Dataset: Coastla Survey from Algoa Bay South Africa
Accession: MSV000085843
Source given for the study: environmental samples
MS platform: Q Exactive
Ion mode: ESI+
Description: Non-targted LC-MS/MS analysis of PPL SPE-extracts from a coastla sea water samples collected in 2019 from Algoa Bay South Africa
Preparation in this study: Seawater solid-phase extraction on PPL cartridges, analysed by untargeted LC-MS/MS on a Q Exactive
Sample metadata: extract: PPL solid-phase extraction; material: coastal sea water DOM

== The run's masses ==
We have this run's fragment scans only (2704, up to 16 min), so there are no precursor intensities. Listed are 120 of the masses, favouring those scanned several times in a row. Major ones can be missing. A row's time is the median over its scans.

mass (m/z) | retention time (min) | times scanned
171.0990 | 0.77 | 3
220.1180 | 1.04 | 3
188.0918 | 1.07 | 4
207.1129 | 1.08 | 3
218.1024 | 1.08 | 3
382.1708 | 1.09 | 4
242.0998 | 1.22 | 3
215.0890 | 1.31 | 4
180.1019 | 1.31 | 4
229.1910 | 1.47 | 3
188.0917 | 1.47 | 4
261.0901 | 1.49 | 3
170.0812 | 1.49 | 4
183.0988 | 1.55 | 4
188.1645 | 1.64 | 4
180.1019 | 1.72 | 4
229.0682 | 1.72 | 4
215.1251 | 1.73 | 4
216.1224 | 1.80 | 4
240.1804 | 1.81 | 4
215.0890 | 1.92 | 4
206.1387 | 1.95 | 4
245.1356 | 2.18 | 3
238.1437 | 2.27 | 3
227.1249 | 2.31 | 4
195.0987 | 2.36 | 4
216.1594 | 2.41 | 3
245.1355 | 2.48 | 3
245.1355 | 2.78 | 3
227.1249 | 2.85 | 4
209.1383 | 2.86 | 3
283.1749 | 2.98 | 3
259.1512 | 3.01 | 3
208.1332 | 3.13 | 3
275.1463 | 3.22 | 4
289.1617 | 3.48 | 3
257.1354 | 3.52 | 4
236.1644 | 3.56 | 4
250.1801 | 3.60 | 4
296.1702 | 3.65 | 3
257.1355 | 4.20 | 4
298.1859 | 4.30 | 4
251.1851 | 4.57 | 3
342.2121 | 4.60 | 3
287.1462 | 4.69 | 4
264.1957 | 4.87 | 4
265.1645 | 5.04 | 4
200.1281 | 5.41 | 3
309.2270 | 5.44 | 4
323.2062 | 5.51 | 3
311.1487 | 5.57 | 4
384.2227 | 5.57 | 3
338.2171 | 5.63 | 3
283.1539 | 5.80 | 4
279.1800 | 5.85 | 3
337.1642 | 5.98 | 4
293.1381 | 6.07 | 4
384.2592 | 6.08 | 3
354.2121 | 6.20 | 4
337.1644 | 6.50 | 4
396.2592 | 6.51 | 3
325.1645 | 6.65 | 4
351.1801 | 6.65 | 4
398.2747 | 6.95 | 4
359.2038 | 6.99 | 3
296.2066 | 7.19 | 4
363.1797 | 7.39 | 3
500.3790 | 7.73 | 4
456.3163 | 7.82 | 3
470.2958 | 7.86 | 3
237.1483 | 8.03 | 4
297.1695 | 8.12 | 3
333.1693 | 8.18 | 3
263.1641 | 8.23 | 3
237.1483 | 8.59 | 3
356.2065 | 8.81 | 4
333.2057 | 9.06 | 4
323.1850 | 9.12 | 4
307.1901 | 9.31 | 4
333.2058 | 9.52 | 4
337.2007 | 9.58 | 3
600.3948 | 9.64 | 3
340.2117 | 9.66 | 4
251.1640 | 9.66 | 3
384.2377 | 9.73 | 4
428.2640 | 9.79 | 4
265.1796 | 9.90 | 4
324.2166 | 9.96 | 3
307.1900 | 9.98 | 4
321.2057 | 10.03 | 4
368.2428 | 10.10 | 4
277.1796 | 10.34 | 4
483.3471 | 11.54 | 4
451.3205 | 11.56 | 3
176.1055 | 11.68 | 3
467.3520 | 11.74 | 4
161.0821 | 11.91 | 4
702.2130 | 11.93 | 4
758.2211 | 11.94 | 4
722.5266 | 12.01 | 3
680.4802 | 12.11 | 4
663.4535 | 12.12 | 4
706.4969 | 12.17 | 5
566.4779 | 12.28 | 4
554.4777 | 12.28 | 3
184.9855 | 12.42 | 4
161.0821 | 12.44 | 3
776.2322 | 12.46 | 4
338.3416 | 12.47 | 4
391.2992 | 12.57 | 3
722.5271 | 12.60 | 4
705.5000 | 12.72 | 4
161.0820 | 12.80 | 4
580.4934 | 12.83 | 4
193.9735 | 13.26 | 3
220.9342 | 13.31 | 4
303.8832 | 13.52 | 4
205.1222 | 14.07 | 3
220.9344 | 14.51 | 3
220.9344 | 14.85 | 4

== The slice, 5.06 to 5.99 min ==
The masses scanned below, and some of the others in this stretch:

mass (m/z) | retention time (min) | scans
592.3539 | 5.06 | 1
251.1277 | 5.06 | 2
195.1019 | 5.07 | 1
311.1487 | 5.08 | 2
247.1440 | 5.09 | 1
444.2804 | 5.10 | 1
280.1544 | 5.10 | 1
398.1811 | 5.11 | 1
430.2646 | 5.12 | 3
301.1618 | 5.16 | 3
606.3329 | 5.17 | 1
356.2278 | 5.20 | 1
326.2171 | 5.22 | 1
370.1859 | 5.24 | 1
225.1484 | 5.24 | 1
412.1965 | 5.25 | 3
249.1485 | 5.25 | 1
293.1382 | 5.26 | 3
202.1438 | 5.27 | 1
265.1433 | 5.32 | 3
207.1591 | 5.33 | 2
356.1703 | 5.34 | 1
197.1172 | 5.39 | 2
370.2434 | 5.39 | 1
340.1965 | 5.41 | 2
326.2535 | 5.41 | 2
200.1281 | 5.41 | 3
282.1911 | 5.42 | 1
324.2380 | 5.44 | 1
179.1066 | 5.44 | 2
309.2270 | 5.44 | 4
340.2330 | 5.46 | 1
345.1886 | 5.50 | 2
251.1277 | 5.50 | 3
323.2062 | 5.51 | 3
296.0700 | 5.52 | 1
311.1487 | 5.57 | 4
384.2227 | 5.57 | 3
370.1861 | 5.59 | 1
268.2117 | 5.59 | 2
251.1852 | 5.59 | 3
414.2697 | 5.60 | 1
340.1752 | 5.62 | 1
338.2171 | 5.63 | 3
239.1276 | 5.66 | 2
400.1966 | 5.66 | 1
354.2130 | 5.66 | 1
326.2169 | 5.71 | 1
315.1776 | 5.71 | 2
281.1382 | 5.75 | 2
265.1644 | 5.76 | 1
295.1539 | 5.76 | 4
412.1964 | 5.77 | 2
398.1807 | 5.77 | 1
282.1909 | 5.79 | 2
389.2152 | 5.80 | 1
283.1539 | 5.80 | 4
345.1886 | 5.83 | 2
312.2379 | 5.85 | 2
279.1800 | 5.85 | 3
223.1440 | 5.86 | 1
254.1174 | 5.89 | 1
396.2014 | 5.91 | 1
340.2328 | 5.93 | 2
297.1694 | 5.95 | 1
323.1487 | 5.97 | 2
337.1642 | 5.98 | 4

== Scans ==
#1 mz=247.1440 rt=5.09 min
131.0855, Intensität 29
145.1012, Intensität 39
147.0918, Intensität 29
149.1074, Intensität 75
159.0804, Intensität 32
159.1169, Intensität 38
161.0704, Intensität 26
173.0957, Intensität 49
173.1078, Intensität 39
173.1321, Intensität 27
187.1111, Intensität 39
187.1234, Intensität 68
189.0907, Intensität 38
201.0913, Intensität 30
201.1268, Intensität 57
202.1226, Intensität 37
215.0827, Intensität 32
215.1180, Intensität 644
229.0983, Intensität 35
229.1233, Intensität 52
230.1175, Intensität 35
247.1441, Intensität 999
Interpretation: Composition C14H19N2O2+; not identified further.
Annotated peaks:
131.0855 C10H11+ loss of C4H8N2O2
145.1012 C11H13+ loss of C3H6N2O2
147.0918 C9H11N2+ loss of C5H8O2
149.1074 C9H13N2+ loss of C5H6O2
159.0804 C11H11O+ loss of C3H8N2O
159.1169 C12H15+ loss of C2H4N2O2
161.0704 C9H9N2O+ loss of C5H10O
173.0957 C12H13O+ loss of C2H6N2O
173.1078 C11H13N2+ loss of C3H6O2
173.1321 C13H17+ loss of CH2N2O2
187.1111 C13H15O+ loss of CH4N2O
187.1234 C12H15N2+ loss of C2H4O2
189.0907 C12H13O2+ loss of C2H6N2
201.0913 C13H13O2+ loss of CH6N2
202.1226 C13H16NO+ loss of CH3NO
215.1180 C13H15N2O+ loss of CH4O
230.1175 C14H16NO2+ loss of NH3
247.1441 C14H19N2O2+ (precursor)

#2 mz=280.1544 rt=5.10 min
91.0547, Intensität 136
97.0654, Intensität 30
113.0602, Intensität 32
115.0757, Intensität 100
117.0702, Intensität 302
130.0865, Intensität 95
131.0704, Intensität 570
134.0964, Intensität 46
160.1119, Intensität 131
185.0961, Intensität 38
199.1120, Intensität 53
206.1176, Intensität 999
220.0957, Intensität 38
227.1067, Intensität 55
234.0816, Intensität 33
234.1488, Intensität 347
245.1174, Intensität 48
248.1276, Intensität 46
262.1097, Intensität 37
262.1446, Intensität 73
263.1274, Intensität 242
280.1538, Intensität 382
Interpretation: Composition C15H22NO4+; not identified further. Class: Carboxylic acids and derivatives.
Annotated peaks:
91.0547 C7H7+ loss of C8H15NO4
115.0757 C6H11O2+ loss of C9H11NO2
117.0702 C9H9+ loss of C6H13NO4
130.0865 C6H12NO2+ loss of C9H10O2
131.0704 C6H11O3+ loss of C9H11NO
134.0964 C9H12N+ loss of C6H10O4
160.1119 C11H14N+ loss of C4H8O4
199.1120 C14H15O+
206.1176 C12H16NO2+ loss of C3H6O2
227.1067 C15H15O2+ loss of 2 H2O + NH3
234.1488 C14H20NO2+ loss of CH2O2
245.1174 C15H17O3+ loss of H2O + NH3
248.1276 C14H18NO3+ loss of CH4O
262.1446 C15H20NO3+ loss of H2O
263.1274 C15H19O4+ loss of NH3
280.1538 C15H22NO4+ (precursor)

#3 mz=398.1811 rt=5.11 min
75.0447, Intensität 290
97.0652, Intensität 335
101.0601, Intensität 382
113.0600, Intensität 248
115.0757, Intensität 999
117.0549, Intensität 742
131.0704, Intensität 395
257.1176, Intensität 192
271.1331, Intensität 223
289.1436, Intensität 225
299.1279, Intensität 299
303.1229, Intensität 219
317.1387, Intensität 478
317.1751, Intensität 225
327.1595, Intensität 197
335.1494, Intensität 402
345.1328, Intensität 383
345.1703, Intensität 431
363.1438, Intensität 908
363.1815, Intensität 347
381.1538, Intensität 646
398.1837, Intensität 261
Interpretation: Ion C19H28NO8+, likely [M+NH4]+ of C19H24O8; structure open.
Annotated peaks:
75.0447 C3H7O2+
97.0652 C6H9O+
101.0601 C5H9O2+
113.0600 C6H9O2+
115.0757 C6H11O2+
117.0549 C5H9O3+
131.0704 C6H11O3+
257.1176 C16H17O3+
271.1331 C17H19O3+
289.1436 C17H21O4+ loss of C2H7NO4
299.1279 C18H19O4+
303.1229 C17H19O5+
317.1387 C18H21O5+
335.1494 C18H23O6+ loss of CH5NO2
345.1328 C19H21O6+ loss of 2 H2O + NH3
363.1438 C19H23O7+ loss of H2O + NH3
381.1538 C19H25O8+ loss of NH3
398.1837 C19H28NO8+ (precursor)

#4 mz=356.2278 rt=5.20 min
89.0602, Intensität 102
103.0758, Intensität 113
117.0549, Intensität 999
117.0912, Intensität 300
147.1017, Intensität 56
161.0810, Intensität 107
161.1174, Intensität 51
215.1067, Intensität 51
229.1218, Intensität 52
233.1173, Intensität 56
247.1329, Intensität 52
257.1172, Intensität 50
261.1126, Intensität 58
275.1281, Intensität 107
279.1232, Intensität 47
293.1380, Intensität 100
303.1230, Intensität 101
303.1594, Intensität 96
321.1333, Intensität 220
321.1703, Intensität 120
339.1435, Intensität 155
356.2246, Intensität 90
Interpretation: Best ion formula, uncertain: C15H34NO8+.
Annotated peaks:
89.0602 C4H9O2+
103.0758 C5H11O2+
117.0549 C5H9O3+
117.0912 C6H13O2+
147.1017 C7H15O3+
161.0810 C7H13O4+
161.1174 C8H17O3+ loss of C7H17NO5
356.2246 C15H34NO8+ (precursor)

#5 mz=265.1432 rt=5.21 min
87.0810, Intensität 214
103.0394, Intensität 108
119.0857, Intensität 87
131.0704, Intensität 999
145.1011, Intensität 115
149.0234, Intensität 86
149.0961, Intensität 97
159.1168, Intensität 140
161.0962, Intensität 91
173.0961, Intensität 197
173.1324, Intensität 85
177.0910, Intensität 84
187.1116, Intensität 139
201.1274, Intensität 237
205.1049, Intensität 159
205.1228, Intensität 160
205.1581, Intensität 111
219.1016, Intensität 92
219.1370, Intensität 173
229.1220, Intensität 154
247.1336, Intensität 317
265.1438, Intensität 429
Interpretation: Composition C15H21O4+; not identified further.
Annotated peaks:
87.0810 C5H11O+ loss of C10H10O3
103.0394 C4H7O3+ loss of C11H14O
119.0857 C9H11+ loss of C6H10O4
131.0704 C6H11O3+ loss of C9H10O
145.1011 C11H13+ loss of C4H8O4
149.0234 C8H5O3+ loss of C7H16O
149.0961 C10H13O+ loss of C5H8O3
159.1168 C12H15+ loss of C3H6O4
161.0962 C11H13O+ loss of C4H8O3
173.0961 C12H13O+ loss of C3H8O3
173.1324 C13H17+ loss of C2H4O4
177.0910 C11H13O2+ loss of C4H8O2
187.1116 C13H15O+ loss of C2H6O3
201.1274 C14H17O+ loss of CH2O2 + H2O
205.1228 C13H17O2+ loss of C2H4O2
219.1016 C13H15O3+ loss of C2H6O
219.1370 C14H19O2+ loss of CH2O2
229.1220 C15H17O2+ loss of 2 H2O
247.1336 C15H19O3+ loss of H2O
265.1438 C15H21O4+ (precursor)

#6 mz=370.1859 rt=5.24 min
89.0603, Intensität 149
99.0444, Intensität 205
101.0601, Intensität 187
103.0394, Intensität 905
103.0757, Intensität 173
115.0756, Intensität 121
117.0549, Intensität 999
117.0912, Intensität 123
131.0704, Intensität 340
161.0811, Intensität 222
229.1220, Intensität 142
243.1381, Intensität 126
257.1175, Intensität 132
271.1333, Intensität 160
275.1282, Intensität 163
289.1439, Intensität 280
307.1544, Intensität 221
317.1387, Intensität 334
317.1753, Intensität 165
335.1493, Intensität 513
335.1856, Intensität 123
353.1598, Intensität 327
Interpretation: Ion C18H28NO7+, likely [M+NH4]+ of C18H24O7; structure open.
Annotated peaks:
89.0603 C4H9O2+
99.0444 C5H7O2+
101.0601 C5H9O2+
103.0394 C4H7O3+
103.0757 C5H11O2+
115.0756 C6H11O2+
117.0549 C5H9O3+
117.0912 C6H13O2+
131.0704 C6H11O3+
161.0811 C7H13O4+
229.1220 C15H17O2+
243.1381 C16H19O2+
257.1175 C16H17O3+
271.1333 C17H19O3+
275.1282 C16H19O4+
289.1439 C17H21O4+
307.1544 C17H23O5+ loss of CH5NO2
317.1387 C18H21O5+ loss of 2 H2O + NH3
335.1493 C18H23O6+ loss of H2O + NH3
353.1598 C18H25O7+ loss of NH3

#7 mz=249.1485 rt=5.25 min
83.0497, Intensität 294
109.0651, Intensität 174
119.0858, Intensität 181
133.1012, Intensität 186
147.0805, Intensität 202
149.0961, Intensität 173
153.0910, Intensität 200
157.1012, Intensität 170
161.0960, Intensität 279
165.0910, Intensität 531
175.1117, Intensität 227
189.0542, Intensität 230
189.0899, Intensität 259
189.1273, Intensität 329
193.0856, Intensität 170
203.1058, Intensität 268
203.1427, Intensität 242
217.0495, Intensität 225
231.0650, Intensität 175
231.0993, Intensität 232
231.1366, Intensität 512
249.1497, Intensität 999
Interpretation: Composition C15H21O3+; not identified further.
Annotated peaks:
83.0497 C5H7O+ loss of C10H14O2
109.0651 C7H9O+ loss of C8H12O2
119.0858 C9H11+ loss of C6H10O3
147.0805 C10H11O+ loss of C5H10O2
149.0961 C10H13O+ loss of C5H8O2
153.0910 C9H13O2+ loss of C6H8O
157.1012 C12H13+ loss of C3H8O3
161.0960 C11H13O+ loss of C4H8O2
165.0910 C10H13O2+ loss of C5H8O
175.1117 C12H15O+ loss of C3H6O2
189.1273 C13H17O+ loss of C2H4O2
193.0856 C11H13O3+ loss of C4H8
203.1058 C13H15O2+ loss of C2H6O
203.1427 C14H19O+ loss of CH2O2
249.1497 C15H21O3+ (precursor)
Possible structures for C15H20O3 [M+H]+ (probability):
Terrecyclic Acid, C=C1C(=O)CC2C3CCC(C(=O)O)C12CC3(C)C: 0.13
parthenolide, C=C1C(=O)OC2C1CCC(C)=CCCC1(C)OC21: 0.04
not listed: 0.83

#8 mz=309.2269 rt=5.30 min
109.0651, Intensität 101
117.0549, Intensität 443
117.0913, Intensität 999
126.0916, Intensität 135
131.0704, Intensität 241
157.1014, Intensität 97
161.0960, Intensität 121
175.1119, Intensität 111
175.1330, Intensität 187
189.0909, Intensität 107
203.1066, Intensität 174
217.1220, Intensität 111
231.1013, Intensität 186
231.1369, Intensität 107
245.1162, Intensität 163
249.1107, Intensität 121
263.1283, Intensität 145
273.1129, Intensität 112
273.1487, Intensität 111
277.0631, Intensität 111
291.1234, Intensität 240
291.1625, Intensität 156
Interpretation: Ion C15H33O6+, likely [M+H]+ of C15H32O6; structure open.
Annotated peaks:
109.0651 C7H9O+
117.0549 C5H9O3+
117.0913 C6H13O2+ loss of C9H20O4
131.0704 C6H11O3+
157.1014 C12H13+
161.0960 C11H13O+
175.1330 C9H19O3+ loss of C6H14O3

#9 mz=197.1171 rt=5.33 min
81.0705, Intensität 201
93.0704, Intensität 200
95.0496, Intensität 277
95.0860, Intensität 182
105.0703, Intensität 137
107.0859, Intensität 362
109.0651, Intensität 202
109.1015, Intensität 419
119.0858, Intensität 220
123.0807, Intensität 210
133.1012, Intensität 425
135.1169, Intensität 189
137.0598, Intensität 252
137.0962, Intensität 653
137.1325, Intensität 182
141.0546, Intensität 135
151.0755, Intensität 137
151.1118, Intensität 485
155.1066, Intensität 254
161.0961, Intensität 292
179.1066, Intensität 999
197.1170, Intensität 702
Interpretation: Composition C11H17O3+; not identified further.
Annotated peaks:
81.0705 C6H9+ loss of C5H8O3
93.0704 C7H9+ loss of C4H8O3
95.0496 C6H7O+ loss of C5H10O2
95.0860 C7H11+ loss of C4H6O3
105.0703 C8H9+ loss of C3H8O3
107.0859 C8H11+ loss of C3H6O3
109.0651 C7H9O+ loss of C4H8O2
109.1015 C8H13+ loss of C3H4O3
119.0858 C9H11+ loss of C2H6O3
123.0807 C8H11O+ loss of C3H6O2
135.1169 C10H15+ loss of CH2O3
137.0598 C8H9O2+ loss of C3H8O
137.0962 C9H13O+ loss of C2H4O2
141.0546 C7H9O3+ loss of C4H8
151.0755 C9H11O2+ loss of C2H6O
151.1118 C10H15O+ loss of CH2O2
155.1066 C9H15O2+ loss of C2H2O
161.0961 C11H13O+ loss of 2 H2O
179.1066 C11H15O2+ loss of H2O
197.1170 C11H17O3+ (precursor)

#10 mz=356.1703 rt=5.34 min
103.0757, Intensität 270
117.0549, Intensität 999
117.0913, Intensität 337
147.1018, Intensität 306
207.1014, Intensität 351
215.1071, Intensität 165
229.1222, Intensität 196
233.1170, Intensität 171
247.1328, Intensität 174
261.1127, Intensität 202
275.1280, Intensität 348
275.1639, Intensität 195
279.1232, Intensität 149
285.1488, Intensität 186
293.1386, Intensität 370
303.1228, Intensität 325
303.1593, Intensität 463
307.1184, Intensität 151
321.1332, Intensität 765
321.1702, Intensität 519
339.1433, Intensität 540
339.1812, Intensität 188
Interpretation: Ion C17H26NO7+, likely [M+NH4]+ of C17H22O7; structure open.
Annotated peaks:
103.0757 C5H11O2+
117.0549 C5H9O3+
117.0913 C6H13O2+
147.1018 C7H15O3+
207.1014 C12H15O3+ loss of C5H11NO4
215.1071 C14H15O2+
229.1222 C15H17O2+
233.1170 C14H17O3+ loss of C3H9NO4
247.1328 C15H19O3+ loss of C2H7NO4
261.1127 C15H17O4+
275.1280 C16H19O4+
279.1232 C15H19O5+ loss of C2H7NO2
293.1386 C16H21O5+ loss of CH5NO2
303.1228 C17H19O5+ loss of 2 H2O + NH3
307.1184 C16H19O6+
321.1332 C17H21O6+ loss of H2O + NH3
339.1433 C17H23O7+ loss of NH3

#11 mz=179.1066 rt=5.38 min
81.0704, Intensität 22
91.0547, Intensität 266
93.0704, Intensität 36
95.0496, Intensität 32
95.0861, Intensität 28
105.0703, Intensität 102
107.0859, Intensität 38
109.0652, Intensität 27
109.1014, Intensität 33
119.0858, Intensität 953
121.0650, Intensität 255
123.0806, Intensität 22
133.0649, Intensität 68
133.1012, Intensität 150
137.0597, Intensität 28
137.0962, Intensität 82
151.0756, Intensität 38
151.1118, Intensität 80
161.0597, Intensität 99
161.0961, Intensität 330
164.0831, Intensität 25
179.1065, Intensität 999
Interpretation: Composition C11H15O2+; not identified further. May be an in-source fragment.
Annotated peaks:
91.0547 C7H7+ loss of C4H8O2
105.0703 C8H9+ loss of C3H6O2
107.0859 C8H11+ loss of C3H4O2
119.0858 C9H11+ loss of C2H4O2
121.0650 C8H9O+ loss of C3H6O
133.0649 C9H9O+ loss of C2H6O
137.0962 C9H13O+ loss of C2H2O
151.1118 C10H15O+ loss of CO
161.0961 C11H13O+ loss of H2O
179.1065 C11H15O2+ (precursor)

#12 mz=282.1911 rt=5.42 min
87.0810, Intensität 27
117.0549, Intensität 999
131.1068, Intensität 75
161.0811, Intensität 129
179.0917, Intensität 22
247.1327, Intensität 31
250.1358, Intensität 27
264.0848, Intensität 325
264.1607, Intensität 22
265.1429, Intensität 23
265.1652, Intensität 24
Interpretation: Ion C12H28NO6+, likely [M+NH4]+ of C12H24O6; structure open. Class: Carboxylic acids and derivatives.
Annotated peaks:
117.0549 C5H9O3+
131.1068 C7H15O2+ loss of C5H13NO4
Possible structures for C12H24O6 [M+NH4]+ (probability):
methyl 2-[2-[2-(2-propoxyethoxy)ethoxy]ethoxy]acetate, CCCOCCOCCOCCOCC(=O)OC: 0.10
not listed: 0.90

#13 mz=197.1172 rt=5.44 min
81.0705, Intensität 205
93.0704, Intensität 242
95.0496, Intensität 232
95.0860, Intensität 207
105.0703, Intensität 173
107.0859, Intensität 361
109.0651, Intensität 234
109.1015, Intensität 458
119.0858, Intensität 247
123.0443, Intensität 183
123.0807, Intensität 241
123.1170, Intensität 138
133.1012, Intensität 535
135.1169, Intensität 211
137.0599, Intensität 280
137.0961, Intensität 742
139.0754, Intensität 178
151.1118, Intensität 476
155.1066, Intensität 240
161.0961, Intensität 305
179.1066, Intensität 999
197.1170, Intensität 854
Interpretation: Composition C11H17O3+; not identified further.
Annotated peaks:
81.0705 C6H9+ loss of C5H8O3
93.0704 C7H9+ loss of C4H8O3
95.0496 C6H7O+ loss of C5H10O2
95.0860 C7H11+ loss of C4H6O3
105.0703 C8H9+ loss of C3H8O3
107.0859 C8H11+ loss of C3H6O3
109.0651 C7H9O+ loss of C4H8O2
109.1015 C8H13+ loss of C3H4O3
119.0858 C9H11+ loss of C2H6O3
123.0443 C7H7O2+ loss of C4H10O
123.0807 C8H11O+ loss of C3H6O2
123.1170 C9H15+ loss of C2H2O3
135.1169 C10H15+ loss of CH2O3
137.0599 C8H9O2+ loss of C3H8O
137.0961 C9H13O+ loss of C2H4O2
139.0754 C8H11O2+ loss of C3H6O
151.1118 C10H15O+ loss of CH2O2
155.1066 C9H15O2+ loss of C2H2O
161.0961 C11H13O+ loss of 2 H2O
179.1066 C11H15O2+ loss of H2O
197.1170 C11H17O3+ (precursor)

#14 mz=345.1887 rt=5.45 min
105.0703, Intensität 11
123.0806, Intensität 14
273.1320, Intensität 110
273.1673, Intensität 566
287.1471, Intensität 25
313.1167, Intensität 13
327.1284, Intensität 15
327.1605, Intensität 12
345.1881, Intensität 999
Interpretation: Ion C15H30NaO7+, likely [M+Na]+ of C15H30O7; structure open.
Annotated peaks:
273.1673 C12H26NaO5+ loss of C3H4O2
287.1471 C12H24NaO6+ loss of C3H6O
345.1881 C15H30NaO7+ (precursor)
Possible structures for C15H30O7 [M+Na]+ (probability):
CCCCOCCOCCOCCOCCOCCC(=O)O: 0.10
CC(O)COC(C)COC(C)COC(C)COCCC(=O)O: 0.10
CC(O)COC(C)COC(C)COC(C)COC(C)C(=O)O (in silico): 0.07
not listed: 0.73

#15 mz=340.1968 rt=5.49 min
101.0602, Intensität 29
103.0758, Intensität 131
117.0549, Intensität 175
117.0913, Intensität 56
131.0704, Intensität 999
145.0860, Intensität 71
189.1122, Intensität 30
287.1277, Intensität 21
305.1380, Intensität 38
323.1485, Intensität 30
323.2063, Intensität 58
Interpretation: Ion C14H30NO8+, likely [M+NH4]+ of C14H26O8; structure open.
Annotated peaks:
103.0758 C5H11O2+
117.0549 C5H9O3+
117.0913 C6H13O2+
131.0704 C6H11O3+
145.0860 C7H13O3+ loss of C7H17NO5

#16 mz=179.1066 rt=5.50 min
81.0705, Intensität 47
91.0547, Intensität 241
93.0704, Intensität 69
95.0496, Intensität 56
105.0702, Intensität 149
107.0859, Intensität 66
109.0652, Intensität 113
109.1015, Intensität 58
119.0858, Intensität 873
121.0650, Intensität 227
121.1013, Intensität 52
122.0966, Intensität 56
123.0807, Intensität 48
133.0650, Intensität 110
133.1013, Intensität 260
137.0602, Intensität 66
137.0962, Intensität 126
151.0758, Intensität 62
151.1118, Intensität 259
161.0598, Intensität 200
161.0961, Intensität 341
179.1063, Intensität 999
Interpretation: Composition C11H15O2+; not identified further.
Annotated peaks:
81.0705 C6H9+ loss of C5H6O2
91.0547 C7H7+ loss of C4H8O2
93.0704 C7H9+ loss of C4H6O2
95.0496 C6H7O+ loss of C5H8O
105.0702 C8H9+ loss of C3H6O2
107.0859 C8H11+ loss of C3H4O2
109.0652 C7H9O+ loss of C4H6O
109.1015 C8H13+ loss of C3H2O2
119.0858 C9H11+ loss of C2H4O2
121.0650 C8H9O+ loss of C3H6O
123.0807 C8H11O+ loss of C3H4O
133.0650 C9H9O+ loss of C2H6O
137.0602 C8H9O2+ loss of C3H6
137.0962 C9H13O+ loss of C2H2O
151.0758 C9H11O2+ loss of C2H4
151.1118 C10H15O+ loss of CO
161.0961 C11H13O+ loss of H2O
179.1063 C11H15O2+ (precursor)

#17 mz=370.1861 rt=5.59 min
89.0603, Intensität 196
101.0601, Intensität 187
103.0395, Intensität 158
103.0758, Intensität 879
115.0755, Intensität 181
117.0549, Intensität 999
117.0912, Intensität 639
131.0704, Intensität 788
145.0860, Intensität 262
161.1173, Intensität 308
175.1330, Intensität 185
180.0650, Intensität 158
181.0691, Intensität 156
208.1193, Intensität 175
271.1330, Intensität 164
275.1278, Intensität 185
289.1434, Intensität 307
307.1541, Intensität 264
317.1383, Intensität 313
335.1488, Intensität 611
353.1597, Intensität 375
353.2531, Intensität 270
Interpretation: Ion C18H28NO7+, likely [M+NH4]+ of C18H24O7; structure open.
Annotated peaks:
89.0603 C4H9O2+
101.0601 C5H9O2+
103.0395 C4H7O3+
103.0758 C5H11O2+
115.0755 C6H11O2+
117.0549 C5H9O3+
117.0912 C6H13O2+
131.0704 C6H11O3+
145.0860 C7H13O3+
161.1173 C8H17O3+
175.1330 C9H19O3+ loss of C9H9NO4
180.0650 C9H10NO3+ loss of C9H18O4
271.1330 C17H19O3+
275.1278 C16H19O4+
289.1434 C17H21O4+
307.1541 C17H23O5+ loss of CH5NO2
317.1383 C18H21O5+ loss of 2 H2O + NH3
335.1488 C18H23O6+ loss of H2O + NH3
353.1597 C18H25O7+ loss of NH3

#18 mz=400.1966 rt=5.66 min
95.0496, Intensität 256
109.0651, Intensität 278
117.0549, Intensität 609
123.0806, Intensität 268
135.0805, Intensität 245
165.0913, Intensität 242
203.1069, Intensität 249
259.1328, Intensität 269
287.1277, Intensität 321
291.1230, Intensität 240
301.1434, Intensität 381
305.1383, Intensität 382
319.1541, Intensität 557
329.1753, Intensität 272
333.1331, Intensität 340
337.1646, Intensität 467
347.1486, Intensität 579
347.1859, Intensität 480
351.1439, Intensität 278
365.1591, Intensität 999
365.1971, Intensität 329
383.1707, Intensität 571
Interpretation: Ion C19H30NO8+, likely [M+NH4]+ of C19H26O8; structure open.
Annotated peaks:
95.0496 C6H7O+
109.0651 C7H9O+
117.0549 C5H9O3+
123.0806 C8H11O+
165.0913 C10H13O2+
203.1069 C13H15O2+ loss of C6H15NO6
259.1328 C16H19O3+
287.1277 C17H19O4+
291.1230 C16H19O5+
301.1434 C18H21O4+
305.1383 C17H21O5+
319.1541 C18H23O5+
333.1331 C18H21O6+
337.1646 C18H25O6+ loss of CH5NO2
347.1486 C19H23O6+ loss of 2 H2O + NH3
351.1439 C18H23O7+
365.1591 C19H25O7+ loss of H2O + NH3
383.1707 C19H27O8+ loss of NH3

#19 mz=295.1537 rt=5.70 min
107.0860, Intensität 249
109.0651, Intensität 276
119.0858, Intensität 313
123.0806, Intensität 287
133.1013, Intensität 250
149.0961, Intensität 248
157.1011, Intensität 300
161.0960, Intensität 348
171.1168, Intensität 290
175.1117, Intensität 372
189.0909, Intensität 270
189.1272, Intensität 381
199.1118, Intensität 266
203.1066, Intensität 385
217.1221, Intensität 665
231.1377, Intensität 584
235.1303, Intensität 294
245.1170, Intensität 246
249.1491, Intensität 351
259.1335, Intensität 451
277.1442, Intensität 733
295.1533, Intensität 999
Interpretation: Ion C16H23O5+, likely [M+H]+ of C16H22O5; structure open.
Annotated peaks:
107.0860 C8H11+ loss of C8H12O5
109.0651 C7H9O+ loss of C9H14O4
119.0858 C9H11+ loss of C7H12O5
123.0806 C8H11O+ loss of C8H12O4
149.0961 C10H13O+ loss of C6H10O4
157.1011 C12H13+ loss of C4H10O5
161.0960 C11H13O+ loss of C5H10O4
171.1168 C13H15+ loss of C3H8O5
175.1117 C12H15O+ loss of C4H8O4
189.0909 C12H13O2+ loss of C4H10O3
189.1272 C13H17O+ loss of C3H6O4
199.1118 C14H15O+
203.1066 C13H15O2+ loss of C3H8O3
217.1221 C14H17O2+ loss of C2H6O3
231.1377 C15H19O2+ loss of CH2O2 + H2O
245.1170 C15H17O3+
249.1491 C15H21O3+ loss of CH2O2
259.1335 C16H19O3+ loss of 2 H2O
277.1442 C16H21O4+ loss of H2O
295.1533 C16H23O5+ (precursor)

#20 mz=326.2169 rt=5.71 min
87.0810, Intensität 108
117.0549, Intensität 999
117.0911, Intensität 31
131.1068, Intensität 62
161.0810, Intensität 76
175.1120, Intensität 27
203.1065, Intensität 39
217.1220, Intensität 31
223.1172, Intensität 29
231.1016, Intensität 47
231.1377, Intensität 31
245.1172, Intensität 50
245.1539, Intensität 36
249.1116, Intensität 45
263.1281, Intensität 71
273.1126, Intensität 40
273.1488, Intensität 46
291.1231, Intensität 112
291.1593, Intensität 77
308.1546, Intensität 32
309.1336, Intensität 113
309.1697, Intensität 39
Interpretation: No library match. No confident formula. By mass alone: 131.1068 C7H15O2+, 117.0549 C5H9O3+.

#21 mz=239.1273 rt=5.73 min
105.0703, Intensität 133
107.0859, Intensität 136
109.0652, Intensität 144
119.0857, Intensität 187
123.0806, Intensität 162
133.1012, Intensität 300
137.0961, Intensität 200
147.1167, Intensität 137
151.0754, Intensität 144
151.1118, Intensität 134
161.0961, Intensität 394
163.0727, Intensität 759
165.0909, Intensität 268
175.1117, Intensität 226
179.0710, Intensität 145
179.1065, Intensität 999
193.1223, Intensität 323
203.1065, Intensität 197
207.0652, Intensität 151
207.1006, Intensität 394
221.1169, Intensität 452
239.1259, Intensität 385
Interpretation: Ion C13H19O4+, likely [M+H]+ of C13H18O4; structure open.
Annotated peaks:
105.0703 C8H9+ loss of C5H10O4
107.0859 C8H11+ loss of C5H8O4
109.0652 C7H9O+ loss of C6H10O3
119.0857 C9H11+ loss of C4H8O4
123.0806 C8H11O+ loss of C5H8O3
137.0961 C9H13O+ loss of C4H6O3
147.1167 C11H15+ loss of C2H4O4
151.0754 C9H11O2+ loss of C4H8O2
151.1118 C10H15O+ loss of C3H4O3
161.0961 C11H13O+ loss of C2H6O3
165.0909 C10H13O2+ loss of C3H6O2
175.1117 C12H15O+ loss of CH2O2 + H2O
179.0710 C10H11O3+ loss of C3H8O
179.1065 C11H15O2+ loss of C2H4O2
193.1223 C12H17O2+ loss of CH2O2
203.1065 C13H15O2+ loss of 2 H2O
207.1006 C12H15O3+ loss of CH4O
221.1169 C13H17O3+ loss of H2O
239.1259 C13H19O4+ (precursor)

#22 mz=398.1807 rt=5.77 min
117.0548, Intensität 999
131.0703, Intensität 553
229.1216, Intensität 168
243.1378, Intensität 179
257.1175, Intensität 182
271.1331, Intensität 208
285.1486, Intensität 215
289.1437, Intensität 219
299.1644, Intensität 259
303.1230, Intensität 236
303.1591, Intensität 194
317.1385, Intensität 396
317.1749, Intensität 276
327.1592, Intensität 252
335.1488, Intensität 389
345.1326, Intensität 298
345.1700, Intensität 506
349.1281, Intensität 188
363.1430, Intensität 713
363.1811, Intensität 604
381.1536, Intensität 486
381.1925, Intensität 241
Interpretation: Ion C19H28NO8+, likely [M+NH4]+ of C19H24O8; structure open.
Annotated peaks:
117.0548 C5H9O3+
131.0703 C6H11O3+
229.1216 C15H17O2+ loss of C4H11NO6
243.1378 C16H19O2+ loss of C3H9NO6
257.1175 C16H17O3+
271.1331 C17H19O3+
285.1486 C18H21O3+
289.1437 C17H21O4+ loss of C2H7NO4
303.1230 C17H19O5+
303.1591 C18H23O4+ loss of CH5NO4
317.1385 C18H21O5+
335.1488 C18H23O6+ loss of CH5NO2
345.1326 C19H21O6+ loss of 2 H2O + NH3
349.1281 C18H21O7+
363.1430 C19H23O7+ loss of H2O + NH3
381.1536 C19H25O8+ loss of NH3

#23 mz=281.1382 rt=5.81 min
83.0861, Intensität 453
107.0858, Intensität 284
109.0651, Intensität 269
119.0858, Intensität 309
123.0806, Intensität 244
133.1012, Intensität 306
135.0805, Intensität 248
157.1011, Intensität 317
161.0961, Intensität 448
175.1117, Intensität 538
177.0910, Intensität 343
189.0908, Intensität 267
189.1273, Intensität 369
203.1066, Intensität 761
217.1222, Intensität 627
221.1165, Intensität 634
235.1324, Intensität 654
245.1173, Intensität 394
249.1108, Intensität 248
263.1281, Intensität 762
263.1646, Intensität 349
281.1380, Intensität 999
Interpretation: Ion C15H21O5+, likely [M+H]+ of C15H20O5; structure open.
Annotated peaks:
83.0861 C6H11+ loss of C9H10O5
107.0858 C8H11+ loss of C7H10O5
109.0651 C7H9O+ loss of C8H12O4
119.0858 C9H11+ loss of C6H10O5
123.0806 C8H11O+ loss of C7H10O4
157.1011 C12H13+ loss of C3H8O5
161.0961 C11H13O+ loss of C4H8O4
175.1117 C12H15O+ loss of C3H6O4
177.0910 C11H13O2+ loss of C4H8O3
189.0908 C12H13O2+ loss of C3H8O3
189.1273 C13H17O+ loss of C2H4O4
203.1066 C13H15O2+ loss of C2H6O3
217.1222 C14H17O2+ loss of CH2O2 + H2O
221.1165 C13H17O3+ loss of C2H4O2
235.1324 C14H19O3+ loss of CH2O2
245.1173 C15H17O3+ loss of 2 H2O
263.1281 C15H19O4+ loss of H2O
281.1380 C15H21O5+ (precursor)

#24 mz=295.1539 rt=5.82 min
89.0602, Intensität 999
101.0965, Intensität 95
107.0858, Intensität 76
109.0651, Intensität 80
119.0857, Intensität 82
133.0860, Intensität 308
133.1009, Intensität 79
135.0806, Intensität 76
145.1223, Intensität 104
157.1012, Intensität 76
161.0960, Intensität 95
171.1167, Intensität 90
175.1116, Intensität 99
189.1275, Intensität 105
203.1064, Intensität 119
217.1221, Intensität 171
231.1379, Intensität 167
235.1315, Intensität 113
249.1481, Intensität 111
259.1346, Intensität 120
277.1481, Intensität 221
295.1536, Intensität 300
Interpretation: Ion C16H23O5+, likely [M+H]+ of C16H22O5; structure open.
Annotated peaks:
89.0602 C4H9O2+
101.0965 C6H13O+ loss of C10H10O4
107.0858 C8H11+ loss of C8H12O5
109.0651 C7H9O+ loss of C9H14O4
119.0857 C9H11+ loss of C7H12O5
145.1223 C8H17O2+ loss of C8H6O3
157.1012 C12H13+ loss of C4H10O5
161.0960 C11H13O+ loss of C5H10O4
171.1167 C13H15+ loss of C3H8O5
175.1116 C12H15O+ loss of C4H8O4
189.1275 C13H17O+ loss of C3H6O4
203.1064 C13H15O2+ loss of C3H8O3
217.1221 C14H17O2+ loss of C2H6O3
231.1379 C15H19O2+ loss of CH2O2 + H2O
249.1481 C15H21O3+ loss of CH2O2
295.1536 C16H23O5+ (precursor)

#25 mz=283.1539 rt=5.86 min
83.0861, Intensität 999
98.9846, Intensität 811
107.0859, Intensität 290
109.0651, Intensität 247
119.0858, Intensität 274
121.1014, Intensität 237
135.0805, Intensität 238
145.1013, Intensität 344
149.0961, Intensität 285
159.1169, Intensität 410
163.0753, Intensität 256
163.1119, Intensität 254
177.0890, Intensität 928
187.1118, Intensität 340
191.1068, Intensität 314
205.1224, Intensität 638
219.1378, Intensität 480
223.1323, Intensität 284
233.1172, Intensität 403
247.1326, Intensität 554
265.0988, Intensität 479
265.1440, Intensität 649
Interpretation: Ion C15H23O5+, likely [M+H]+ of C15H22O5; structure open.
Annotated peaks:
83.0861 C6H11+
107.0859 C8H11+ loss of C7H12O5
109.0651 C7H9O+ loss of C8H14O4
119.0858 C9H11+ loss of C6H12O5
145.1013 C11H13+ loss of C4H10O5
149.0961 C10H13O+ loss of C5H10O4
159.1169 C12H15+ loss of C3H8O5
163.0753 C10H11O2+ loss of C5H12O3
163.1119 C11H15O+ loss of C4H8O4
187.1118 C13H15O+
191.1068 C12H15O2+ loss of C3H8O3
205.1224 C13H17O2+ loss of C2H6O3
219.1378 C14H19O2+ loss of CH2O2 + H2O
223.1323 C13H19O3+ loss of C2H4O2
233.1172 C14H17O3+
247.1326 C15H19O3+ loss of 2 H2O
265.1440 C15H21O4+ loss of H2O
Possible structures for C15H22O5 [M+H]+ (probability):
artemisinin, CC1CCC2C(C)C(=O)OC3OC4(C)CCC1C32OO4: 0.44
CCC1C(=O)OC2OC3(C)CCC4CCCC1C42OO3: 0.11
CC1CCC2C(C)C(=O)OC3OC4CC1C32OC4(C)O: 0.08
CC1CCC2CC(=O)OC3(C)OC4(C)CCC1C23OO4: 0.05
not listed: 0.32

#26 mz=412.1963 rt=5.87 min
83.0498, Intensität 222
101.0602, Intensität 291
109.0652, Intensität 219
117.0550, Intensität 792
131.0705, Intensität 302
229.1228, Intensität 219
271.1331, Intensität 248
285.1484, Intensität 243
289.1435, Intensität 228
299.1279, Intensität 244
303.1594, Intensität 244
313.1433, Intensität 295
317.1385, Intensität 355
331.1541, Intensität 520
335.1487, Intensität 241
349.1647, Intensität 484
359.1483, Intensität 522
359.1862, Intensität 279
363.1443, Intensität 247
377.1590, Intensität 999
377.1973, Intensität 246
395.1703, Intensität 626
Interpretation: Ion C20H30NO8+, likely [M+NH4]+ of C20H26O8; structure open.
Annotated peaks:
83.0498 C5H7O+
101.0602 C5H9O2+
109.0652 C7H9O+
117.0550 C5H9O3+
131.0705 C6H11O3+
229.1228 C15H17O2+ loss of C5H13NO6
271.1331 C17H19O3+
285.1484 C18H21O3+
289.1435 C17H21O4+ loss of C3H9NO4
299.1279 C18H19O4+
303.1594 C18H23O4+ loss of C2H7NO4
313.1433 C19H21O4+
317.1385 C18H21O5+
331.1541 C19H23O5+
335.1487 C18H23O6+ loss of C2H7NO2
349.1647 C19H25O6+ loss of CH5NO2
359.1483 C20H23O6+ loss of 2 H2O + NH3
363.1443 C19H23O7+
377.1590 C20H25O7+ loss of H2O + NH3
395.1703 C20H27O8+ loss of NH3

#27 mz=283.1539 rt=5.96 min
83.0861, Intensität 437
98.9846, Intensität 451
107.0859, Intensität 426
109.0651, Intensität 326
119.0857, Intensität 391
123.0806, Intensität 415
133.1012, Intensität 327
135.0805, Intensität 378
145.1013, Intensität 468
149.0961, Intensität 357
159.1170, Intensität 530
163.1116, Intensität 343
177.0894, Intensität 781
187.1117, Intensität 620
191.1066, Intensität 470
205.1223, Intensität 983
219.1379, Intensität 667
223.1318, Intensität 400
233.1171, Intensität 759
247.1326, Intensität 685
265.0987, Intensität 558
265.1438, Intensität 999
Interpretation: Ion C15H23O5+, likely [M+H]+ of C15H22O5; structure open.
Annotated peaks:
83.0861 C6H11+
107.0859 C8H11+ loss of C7H12O5
109.0651 C7H9O+ loss of C8H14O4
119.0857 C9H11+ loss of C6H12O5
123.0806 C8H11O+ loss of C7H12O4
145.1013 C11H13+ loss of C4H10O5
149.0961 C10H13O+ loss of C5H10O4
159.1170 C12H15+ loss of C3H8O5
163.1116 C11H15O+ loss of C4H8O4
187.1117 C13H15O+
191.1066 C12H15O2+ loss of C3H8O3
205.1223 C13H17O2+ loss of C2H6O3
219.1379 C14H19O2+ loss of CH2O2 + H2O
233.1171 C14H17O3+
247.1326 C15H19O3+ loss of 2 H2O
265.1438 C15H21O4+ loss of H2O

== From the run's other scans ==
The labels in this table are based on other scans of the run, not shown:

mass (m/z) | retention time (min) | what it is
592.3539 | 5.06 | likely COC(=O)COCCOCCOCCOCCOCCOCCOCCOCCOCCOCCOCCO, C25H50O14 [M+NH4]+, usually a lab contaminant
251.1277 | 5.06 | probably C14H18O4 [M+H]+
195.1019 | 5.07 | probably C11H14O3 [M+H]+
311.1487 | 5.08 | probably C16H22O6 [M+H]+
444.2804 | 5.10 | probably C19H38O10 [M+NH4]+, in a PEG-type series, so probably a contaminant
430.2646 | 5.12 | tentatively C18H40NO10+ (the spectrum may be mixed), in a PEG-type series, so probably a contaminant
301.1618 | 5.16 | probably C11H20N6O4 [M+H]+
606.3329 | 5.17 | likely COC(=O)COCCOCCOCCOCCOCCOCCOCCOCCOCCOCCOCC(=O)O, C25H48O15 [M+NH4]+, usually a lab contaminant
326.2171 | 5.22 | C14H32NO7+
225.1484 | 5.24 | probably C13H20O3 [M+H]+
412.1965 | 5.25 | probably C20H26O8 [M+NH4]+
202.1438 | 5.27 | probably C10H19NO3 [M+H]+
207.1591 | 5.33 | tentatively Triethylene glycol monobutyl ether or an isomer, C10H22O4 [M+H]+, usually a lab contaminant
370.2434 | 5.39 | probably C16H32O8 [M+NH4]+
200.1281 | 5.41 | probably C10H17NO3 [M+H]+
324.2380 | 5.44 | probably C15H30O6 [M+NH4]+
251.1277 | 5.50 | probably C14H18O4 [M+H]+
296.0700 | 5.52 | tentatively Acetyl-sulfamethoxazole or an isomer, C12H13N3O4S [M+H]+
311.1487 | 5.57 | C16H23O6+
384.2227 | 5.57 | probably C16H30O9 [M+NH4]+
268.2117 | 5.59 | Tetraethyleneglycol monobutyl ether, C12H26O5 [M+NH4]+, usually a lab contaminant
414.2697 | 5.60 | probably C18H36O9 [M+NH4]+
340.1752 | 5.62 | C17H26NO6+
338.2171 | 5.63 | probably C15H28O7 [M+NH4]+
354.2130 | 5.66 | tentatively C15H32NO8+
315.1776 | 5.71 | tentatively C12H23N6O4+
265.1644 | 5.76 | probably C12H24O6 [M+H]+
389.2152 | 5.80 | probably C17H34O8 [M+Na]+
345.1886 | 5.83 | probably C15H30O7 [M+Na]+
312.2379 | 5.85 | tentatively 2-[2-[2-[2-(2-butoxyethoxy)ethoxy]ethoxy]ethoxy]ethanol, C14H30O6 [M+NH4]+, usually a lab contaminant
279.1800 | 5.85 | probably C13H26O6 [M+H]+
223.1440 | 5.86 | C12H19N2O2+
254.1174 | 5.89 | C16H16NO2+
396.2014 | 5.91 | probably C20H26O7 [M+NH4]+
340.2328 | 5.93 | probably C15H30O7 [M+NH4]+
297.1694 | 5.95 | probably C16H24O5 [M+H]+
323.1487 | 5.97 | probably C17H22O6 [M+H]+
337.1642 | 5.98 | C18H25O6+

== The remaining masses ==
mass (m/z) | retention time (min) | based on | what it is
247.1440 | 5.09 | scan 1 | C14H19N2O2+
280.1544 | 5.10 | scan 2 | C15H22NO4+
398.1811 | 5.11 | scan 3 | probably C19H24O8 [M+NH4]+
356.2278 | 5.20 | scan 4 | tentatively C15H34NO8+, in a PEG-type series, so probably a contaminant
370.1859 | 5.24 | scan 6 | probably C18H24O7 [M+NH4]+
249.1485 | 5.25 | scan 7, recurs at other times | C15H21O3+ (perhaps background, or a peak's tail)
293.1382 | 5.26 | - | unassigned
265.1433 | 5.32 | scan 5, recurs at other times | C15H21O4+ (perhaps background, or a peak's tail)
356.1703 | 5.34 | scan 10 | probably C17H22O7 [M+NH4]+
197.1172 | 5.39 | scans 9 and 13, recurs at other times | C11H17O3+ (perhaps background, or a peak's tail)
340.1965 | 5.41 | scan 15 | probably C14H26O8 [M+NH4]+
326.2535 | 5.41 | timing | probably [M+NH4]+ of the molecule that gives 309.2270 (C15H32O6)
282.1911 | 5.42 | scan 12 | probably C12H24O6 [M+NH4]+
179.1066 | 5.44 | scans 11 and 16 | C11H15O2+
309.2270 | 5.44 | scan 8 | probably C15H32O6 [M+H]+
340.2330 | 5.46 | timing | probably [M+NH4]+ of the molecule that gives 345.1886 (C15H30O7)
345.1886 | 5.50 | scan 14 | probably C15H30O7 [M+Na]+
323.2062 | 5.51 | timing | probably [M+H]+ of the molecule that gives 345.1886 (C15H30O7)
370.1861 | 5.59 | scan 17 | probably C18H24O7 [M+NH4]+
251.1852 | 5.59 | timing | probably [M+H]+ of the molecule that gives 268.2117 (Tetraethyleneglycol monobutyl ether), usually a lab contaminant
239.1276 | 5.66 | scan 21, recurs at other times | probably C13H18O4 [M+H]+ (perhaps background, or a peak's tail)
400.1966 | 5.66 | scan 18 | probably C19H26O8 [M+NH4]+
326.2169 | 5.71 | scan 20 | unassigned
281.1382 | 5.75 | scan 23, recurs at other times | probably C15H20O5 [M+H]+ (perhaps background, or a peak's tail)
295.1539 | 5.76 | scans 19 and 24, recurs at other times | probably C16H22O5 [M+H]+ (perhaps background, or a peak's tail)
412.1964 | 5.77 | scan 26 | probably C20H26O8 [M+NH4]+
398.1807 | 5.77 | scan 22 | probably C19H24O8 [M+NH4]+
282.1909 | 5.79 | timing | probably [M+NH4]+ of the molecule that gives 265.1644 (C12H24O6)
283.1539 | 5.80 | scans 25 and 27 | probably C15H22O5 [M+H]+

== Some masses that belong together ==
- At 5.44 min, 2 masses probably come from one molecule, C15H32O6: 309.2270 [M+H]+ and 326.2535 [M+NH4]+.
- At 5.50 min, 3 masses probably come from one molecule, C15H30O7: 345.1886 [M+Na]+, 323.2062 [M+H]+ and 340.2330 [M+NH4]+.
- At 5.59 min, 2 masses probably come from one molecule, Tetraethyleneglycol monobutyl ether (C12H26O5), usually a lab contaminant: 268.2117 [M+NH4]+ and 251.1852 [M+H]+.
- At 5.76 min, 2 masses probably come from one molecule, C12H24O6: 265.1644 [M+H]+ and 282.1909 [M+NH4]+.